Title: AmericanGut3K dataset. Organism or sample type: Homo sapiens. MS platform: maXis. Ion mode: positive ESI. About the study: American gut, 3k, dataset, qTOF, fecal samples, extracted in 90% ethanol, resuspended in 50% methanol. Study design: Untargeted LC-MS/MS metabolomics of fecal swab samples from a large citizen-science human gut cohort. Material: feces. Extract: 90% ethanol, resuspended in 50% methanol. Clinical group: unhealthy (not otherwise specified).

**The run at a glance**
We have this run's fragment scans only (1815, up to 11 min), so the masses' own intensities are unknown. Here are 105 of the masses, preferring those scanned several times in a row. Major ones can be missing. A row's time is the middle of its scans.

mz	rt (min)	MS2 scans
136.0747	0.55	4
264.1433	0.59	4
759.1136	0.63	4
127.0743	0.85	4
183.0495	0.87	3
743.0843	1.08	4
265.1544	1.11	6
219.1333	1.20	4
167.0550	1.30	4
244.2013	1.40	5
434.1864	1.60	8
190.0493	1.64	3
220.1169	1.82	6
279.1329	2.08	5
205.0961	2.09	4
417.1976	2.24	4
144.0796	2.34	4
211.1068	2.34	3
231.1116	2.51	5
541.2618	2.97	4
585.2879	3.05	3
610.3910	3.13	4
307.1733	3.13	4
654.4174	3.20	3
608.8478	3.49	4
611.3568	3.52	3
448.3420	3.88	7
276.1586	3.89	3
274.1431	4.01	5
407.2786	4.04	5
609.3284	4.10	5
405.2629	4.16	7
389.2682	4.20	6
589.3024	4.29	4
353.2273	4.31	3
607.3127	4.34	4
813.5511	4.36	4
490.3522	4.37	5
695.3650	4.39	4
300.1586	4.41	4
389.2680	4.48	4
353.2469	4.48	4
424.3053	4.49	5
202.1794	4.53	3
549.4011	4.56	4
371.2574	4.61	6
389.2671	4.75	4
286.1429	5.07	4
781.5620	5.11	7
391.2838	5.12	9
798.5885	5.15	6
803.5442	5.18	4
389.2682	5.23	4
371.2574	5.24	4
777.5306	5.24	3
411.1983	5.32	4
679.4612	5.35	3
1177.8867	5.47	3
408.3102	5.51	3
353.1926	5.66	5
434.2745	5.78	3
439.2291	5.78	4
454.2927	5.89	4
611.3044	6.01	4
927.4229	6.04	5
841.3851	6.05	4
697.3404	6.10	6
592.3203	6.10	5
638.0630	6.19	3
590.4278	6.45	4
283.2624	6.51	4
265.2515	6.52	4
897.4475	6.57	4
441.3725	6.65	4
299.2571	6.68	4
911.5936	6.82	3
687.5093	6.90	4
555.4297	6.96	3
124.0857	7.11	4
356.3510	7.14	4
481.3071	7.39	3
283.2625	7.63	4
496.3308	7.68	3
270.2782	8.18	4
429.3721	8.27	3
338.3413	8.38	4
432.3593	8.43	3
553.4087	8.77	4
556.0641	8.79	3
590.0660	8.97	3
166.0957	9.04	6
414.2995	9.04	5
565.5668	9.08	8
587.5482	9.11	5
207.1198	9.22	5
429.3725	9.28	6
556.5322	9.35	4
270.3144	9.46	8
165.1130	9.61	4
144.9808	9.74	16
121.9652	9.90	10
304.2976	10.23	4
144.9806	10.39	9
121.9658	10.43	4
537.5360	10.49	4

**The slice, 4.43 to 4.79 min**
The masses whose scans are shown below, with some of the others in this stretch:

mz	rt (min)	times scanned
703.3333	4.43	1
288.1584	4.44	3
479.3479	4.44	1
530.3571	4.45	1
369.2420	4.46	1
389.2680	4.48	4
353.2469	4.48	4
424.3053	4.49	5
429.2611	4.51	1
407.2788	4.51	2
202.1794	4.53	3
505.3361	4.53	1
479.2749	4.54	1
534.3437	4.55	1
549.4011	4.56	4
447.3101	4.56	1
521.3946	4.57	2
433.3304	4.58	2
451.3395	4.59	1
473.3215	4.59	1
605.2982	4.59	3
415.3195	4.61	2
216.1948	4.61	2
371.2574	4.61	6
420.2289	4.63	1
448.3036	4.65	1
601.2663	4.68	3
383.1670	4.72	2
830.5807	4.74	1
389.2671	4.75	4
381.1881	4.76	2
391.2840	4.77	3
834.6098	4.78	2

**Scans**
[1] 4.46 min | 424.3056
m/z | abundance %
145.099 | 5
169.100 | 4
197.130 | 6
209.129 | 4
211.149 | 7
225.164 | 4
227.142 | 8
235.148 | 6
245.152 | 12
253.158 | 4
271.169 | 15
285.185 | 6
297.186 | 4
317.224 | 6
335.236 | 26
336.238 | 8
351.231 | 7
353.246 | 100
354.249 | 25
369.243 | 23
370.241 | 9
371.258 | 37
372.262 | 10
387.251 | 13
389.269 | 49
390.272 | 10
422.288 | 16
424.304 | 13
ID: [M+NH4]+ of C24H38O5; probably 7-Ketodeoxycholic acid, CC(CCC(=O)O)C1CCC2C3C(=O)CC4CC(O)CCC4(C)C3CC(O)C12C or a near isomer.
Ranked candidates for C24H38O5 [M+NH4]+:
7-Ketodeoxycholic acid, CC(CCC(=O)O)C1CCC2C3C(=O)CC4CC(O)CCC4(C)C3CC(O)C12C (45%)
other (55%)

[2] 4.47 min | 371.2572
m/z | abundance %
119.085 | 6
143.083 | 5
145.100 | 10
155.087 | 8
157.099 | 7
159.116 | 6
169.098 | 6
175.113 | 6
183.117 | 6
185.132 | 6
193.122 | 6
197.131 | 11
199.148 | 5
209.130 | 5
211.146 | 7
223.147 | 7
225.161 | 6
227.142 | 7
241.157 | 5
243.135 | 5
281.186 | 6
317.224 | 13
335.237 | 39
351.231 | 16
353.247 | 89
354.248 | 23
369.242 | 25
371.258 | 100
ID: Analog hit: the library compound | CC(CCC(=O)O)C1CCC2C3CC(=O)C4CC(O)CCC4(C)C3CCC12C | [M+H-H2O]+ | delta -2.0157 | -H2. (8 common, 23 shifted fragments) Ion formula C24H35O3+. The scaffold is a hypothesis.

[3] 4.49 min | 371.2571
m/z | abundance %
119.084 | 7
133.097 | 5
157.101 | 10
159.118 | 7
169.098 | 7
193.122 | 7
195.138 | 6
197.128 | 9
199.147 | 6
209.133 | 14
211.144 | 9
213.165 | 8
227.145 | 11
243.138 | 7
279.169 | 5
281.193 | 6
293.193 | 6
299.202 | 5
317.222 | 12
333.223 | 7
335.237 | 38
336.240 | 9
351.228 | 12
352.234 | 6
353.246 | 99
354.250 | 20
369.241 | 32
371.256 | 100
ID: The ion is C24H35O3+. May be an in-source fragment.

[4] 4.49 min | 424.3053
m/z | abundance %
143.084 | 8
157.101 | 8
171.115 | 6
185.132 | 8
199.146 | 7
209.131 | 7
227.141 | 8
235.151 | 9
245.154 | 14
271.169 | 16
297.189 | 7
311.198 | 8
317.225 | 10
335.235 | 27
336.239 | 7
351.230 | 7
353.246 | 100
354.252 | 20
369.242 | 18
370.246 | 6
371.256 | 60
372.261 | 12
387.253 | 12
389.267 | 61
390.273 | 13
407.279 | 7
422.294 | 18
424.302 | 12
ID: [M+NH4]+ of C24H38O5; best candidate, uncertain: 3-alpha-7-beta-12-keto, CC(CCC(=O)O)C1CCC2C3C(O)CC4CC(O)CCC4(C)C3CC(=O)C12C.
Ranked candidates for C24H38O5 [M+NH4]+:
3-alpha-7-beta-12-keto, CC(CCC(=O)O)C1CCC2C3C(O)CC4CC(O)CCC4(C)C3CC(=O)C12C (50%)
CC(CCC(=O)O)C1CCC2C3CC(O)C4CC(O)CCC4(C)C3CC(=O)C12C (4%)
other (46%)

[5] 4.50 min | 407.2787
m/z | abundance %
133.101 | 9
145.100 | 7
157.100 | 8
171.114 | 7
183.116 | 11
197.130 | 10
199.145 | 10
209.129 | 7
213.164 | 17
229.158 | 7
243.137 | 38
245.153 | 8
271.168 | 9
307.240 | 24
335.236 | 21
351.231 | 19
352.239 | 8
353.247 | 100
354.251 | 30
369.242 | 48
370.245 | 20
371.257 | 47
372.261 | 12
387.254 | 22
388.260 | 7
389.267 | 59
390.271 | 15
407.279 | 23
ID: Elutes with scan 1, and together they fit one molecule, C24H38O5, as [M+NH4]+ there and [M+H]+ here. That would make the ion C24H39O5+.

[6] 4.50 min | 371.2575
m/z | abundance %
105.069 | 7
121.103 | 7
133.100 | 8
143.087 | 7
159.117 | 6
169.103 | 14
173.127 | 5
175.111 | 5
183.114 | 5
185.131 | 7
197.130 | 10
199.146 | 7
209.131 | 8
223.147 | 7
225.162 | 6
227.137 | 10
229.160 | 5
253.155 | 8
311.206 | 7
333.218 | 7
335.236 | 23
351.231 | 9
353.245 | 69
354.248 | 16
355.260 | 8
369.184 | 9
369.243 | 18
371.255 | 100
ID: The ion is C24H35O3+. May be an in-source fragment.

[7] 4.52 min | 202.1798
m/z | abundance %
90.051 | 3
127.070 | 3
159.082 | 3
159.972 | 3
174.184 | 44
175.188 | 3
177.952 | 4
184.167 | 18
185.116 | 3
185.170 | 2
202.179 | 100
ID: Ion C11H24NO2+, likely [M+H]+ of C11H23NO2; structure open. This scan alone may not settle the call.

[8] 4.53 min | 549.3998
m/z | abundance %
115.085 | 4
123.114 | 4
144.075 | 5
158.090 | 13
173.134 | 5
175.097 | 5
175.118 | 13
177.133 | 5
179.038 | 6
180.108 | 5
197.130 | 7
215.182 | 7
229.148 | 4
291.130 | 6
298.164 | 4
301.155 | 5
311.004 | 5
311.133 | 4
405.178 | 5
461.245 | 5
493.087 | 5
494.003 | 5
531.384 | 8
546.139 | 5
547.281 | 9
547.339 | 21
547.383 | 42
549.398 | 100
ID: Precursor loses H2O to 531.384. Fragments with one fitting formula: 115.085 C5H11N2O+.

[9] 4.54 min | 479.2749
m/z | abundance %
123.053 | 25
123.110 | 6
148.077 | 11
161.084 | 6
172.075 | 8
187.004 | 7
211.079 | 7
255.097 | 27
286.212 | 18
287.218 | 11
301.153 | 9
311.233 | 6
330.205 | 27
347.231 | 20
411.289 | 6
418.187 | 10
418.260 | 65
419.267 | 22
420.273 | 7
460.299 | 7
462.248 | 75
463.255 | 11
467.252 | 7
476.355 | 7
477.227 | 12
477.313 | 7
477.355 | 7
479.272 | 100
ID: Ion formula probably C25H39N2O7+.

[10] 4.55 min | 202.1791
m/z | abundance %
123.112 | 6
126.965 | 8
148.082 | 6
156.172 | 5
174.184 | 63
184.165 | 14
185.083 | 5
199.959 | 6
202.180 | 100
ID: Ion C11H24NO2+, likely [M+H]+ of C11H23NO2; structure open. This scan alone may not settle the call.

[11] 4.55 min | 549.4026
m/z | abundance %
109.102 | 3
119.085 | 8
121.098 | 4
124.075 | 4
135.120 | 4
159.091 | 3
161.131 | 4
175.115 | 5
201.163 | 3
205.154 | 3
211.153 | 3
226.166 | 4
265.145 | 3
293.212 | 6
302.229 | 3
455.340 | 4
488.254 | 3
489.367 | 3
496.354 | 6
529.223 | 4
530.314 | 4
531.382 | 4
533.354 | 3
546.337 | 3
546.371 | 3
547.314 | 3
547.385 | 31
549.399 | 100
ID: Fragments with one fitting formula: 119.085 C9H11+, 109.102 C8H13+.

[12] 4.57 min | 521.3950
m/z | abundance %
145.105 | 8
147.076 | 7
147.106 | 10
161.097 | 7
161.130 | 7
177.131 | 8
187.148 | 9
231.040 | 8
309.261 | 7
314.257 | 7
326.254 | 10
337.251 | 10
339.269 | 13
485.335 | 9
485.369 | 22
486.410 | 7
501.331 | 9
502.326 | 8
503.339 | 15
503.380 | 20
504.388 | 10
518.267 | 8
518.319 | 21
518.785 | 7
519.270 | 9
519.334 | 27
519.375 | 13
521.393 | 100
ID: The ion is C30H53N2O5+. This scan alone may not settle the call.

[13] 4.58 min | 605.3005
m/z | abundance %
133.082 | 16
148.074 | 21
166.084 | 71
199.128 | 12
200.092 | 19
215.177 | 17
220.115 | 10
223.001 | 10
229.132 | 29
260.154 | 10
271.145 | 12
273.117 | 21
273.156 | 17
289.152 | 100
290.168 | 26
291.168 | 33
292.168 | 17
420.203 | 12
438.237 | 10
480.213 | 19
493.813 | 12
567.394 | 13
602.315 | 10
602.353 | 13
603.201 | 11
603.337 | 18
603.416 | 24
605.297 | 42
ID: Ion formula probably C33H41N4O7+. This scan alone may not settle the call.

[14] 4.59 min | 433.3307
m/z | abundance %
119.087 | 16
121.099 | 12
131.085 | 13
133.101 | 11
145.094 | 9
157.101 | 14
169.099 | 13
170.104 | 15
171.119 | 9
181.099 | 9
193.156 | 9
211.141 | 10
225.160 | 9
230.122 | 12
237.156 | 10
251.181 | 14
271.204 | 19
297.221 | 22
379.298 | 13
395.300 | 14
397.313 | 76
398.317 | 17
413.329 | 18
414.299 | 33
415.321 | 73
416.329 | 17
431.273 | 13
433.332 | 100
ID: The ion is C27H45O4+.

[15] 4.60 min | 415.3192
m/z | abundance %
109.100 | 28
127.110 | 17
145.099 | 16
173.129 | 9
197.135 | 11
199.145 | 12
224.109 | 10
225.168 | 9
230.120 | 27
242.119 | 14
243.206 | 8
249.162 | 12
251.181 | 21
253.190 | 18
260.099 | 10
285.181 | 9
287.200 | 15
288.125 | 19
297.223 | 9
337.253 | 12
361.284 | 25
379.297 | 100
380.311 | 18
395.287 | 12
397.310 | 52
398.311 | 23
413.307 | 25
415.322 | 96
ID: The ion is C27H43O3+.

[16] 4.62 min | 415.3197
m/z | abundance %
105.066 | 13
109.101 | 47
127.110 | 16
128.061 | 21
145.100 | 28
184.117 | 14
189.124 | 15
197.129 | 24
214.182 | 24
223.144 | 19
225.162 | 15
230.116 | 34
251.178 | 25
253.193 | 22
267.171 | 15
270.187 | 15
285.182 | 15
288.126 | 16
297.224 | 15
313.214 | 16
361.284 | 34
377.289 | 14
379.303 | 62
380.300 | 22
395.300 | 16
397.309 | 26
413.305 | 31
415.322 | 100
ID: Ion formula probably C27H43O3+.

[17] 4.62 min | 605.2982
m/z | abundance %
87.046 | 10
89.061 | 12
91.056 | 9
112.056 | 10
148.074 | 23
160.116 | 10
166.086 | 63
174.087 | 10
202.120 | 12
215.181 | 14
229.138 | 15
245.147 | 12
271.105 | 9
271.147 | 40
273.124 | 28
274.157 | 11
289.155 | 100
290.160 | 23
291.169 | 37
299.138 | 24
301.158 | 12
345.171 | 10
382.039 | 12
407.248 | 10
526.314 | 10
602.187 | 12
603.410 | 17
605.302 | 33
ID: Ion C33H41N4O7+, likely [M+H]+ of C33H40N4O7; structure open. This scan alone may not settle the call.

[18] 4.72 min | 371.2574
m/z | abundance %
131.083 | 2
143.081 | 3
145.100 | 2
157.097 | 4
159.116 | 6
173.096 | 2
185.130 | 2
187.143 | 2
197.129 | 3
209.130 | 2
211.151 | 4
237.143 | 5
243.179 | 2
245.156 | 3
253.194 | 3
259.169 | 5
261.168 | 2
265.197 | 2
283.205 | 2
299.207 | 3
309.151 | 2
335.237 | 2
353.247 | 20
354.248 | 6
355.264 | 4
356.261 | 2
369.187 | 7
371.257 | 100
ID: The ion is C24H35O3+.

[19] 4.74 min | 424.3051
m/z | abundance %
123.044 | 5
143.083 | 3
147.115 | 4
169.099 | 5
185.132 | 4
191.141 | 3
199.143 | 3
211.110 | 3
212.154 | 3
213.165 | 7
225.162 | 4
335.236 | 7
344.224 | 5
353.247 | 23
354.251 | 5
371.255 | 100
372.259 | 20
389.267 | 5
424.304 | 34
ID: Ion C24H42NO5+, likely [M+NH4]+ of C24H38O5; structure open.

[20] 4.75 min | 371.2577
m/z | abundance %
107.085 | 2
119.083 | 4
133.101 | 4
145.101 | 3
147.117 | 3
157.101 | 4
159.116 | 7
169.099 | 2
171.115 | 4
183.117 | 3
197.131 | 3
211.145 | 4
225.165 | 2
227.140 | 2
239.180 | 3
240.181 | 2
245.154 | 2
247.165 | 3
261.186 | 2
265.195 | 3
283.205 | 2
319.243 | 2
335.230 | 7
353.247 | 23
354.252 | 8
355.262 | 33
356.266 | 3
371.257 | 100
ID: The ion is C24H35O3+.

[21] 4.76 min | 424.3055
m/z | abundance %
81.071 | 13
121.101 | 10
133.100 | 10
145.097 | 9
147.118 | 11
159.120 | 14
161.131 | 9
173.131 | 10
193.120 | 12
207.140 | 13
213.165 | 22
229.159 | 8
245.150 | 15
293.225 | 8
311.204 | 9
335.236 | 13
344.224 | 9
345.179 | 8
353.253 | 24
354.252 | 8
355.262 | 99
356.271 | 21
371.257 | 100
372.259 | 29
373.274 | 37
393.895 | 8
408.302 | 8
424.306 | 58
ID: The ion is C24H42NO5+. This scan alone may not settle the call.

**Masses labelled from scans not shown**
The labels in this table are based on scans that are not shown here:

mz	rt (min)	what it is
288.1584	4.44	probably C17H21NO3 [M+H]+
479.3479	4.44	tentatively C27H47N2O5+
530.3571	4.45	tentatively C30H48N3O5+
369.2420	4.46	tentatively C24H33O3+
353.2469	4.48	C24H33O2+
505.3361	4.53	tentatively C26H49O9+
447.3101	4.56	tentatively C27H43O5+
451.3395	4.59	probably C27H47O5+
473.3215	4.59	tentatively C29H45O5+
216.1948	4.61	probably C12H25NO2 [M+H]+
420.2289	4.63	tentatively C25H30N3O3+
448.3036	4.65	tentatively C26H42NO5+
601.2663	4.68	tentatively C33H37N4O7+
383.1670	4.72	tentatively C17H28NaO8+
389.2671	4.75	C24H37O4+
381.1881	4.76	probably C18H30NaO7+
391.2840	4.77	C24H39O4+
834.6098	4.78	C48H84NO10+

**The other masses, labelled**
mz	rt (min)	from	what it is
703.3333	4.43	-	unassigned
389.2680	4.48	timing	probably [M+H-H2O]+ of the molecule that gives 424.3053 (likely 7-Ketodeoxycholic acid or an isomer)
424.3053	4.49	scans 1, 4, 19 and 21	likely 7-Ketodeoxycholic acid or an isomer, C24H38O5 [M+NH4]+
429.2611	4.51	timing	probably [M+Na]+ of the molecule that gives 424.3053 (likely 7-Ketodeoxycholic acid or an isomer)
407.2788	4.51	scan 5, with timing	probably [M+H]+ of the molecule that gives 424.3053 (likely 7-Ketodeoxycholic acid or an isomer)
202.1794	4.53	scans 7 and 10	probably C11H23NO2 [M+H]+
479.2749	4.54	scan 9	tentatively C25H39N2O7+
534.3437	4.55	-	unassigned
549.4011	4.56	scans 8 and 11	unassigned
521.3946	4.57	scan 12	probably C30H53N2O5+
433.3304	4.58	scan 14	probably C27H45O4+
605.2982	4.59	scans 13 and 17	probably C33H40N4O7 [M+H]+
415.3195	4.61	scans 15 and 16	C27H43O3+
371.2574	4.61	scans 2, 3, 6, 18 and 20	C24H35O3+
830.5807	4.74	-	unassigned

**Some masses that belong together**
- At 4.49 min, 4 masses probably come from one molecule, likely 7-Ketodeoxycholic acid or an isomer (C24H38O5): 424.3053 [M+NH4]+, 407.2788 [M+H]+, 429.2611 [M+Na]+ and 389.2680 [M+H-H2O]+.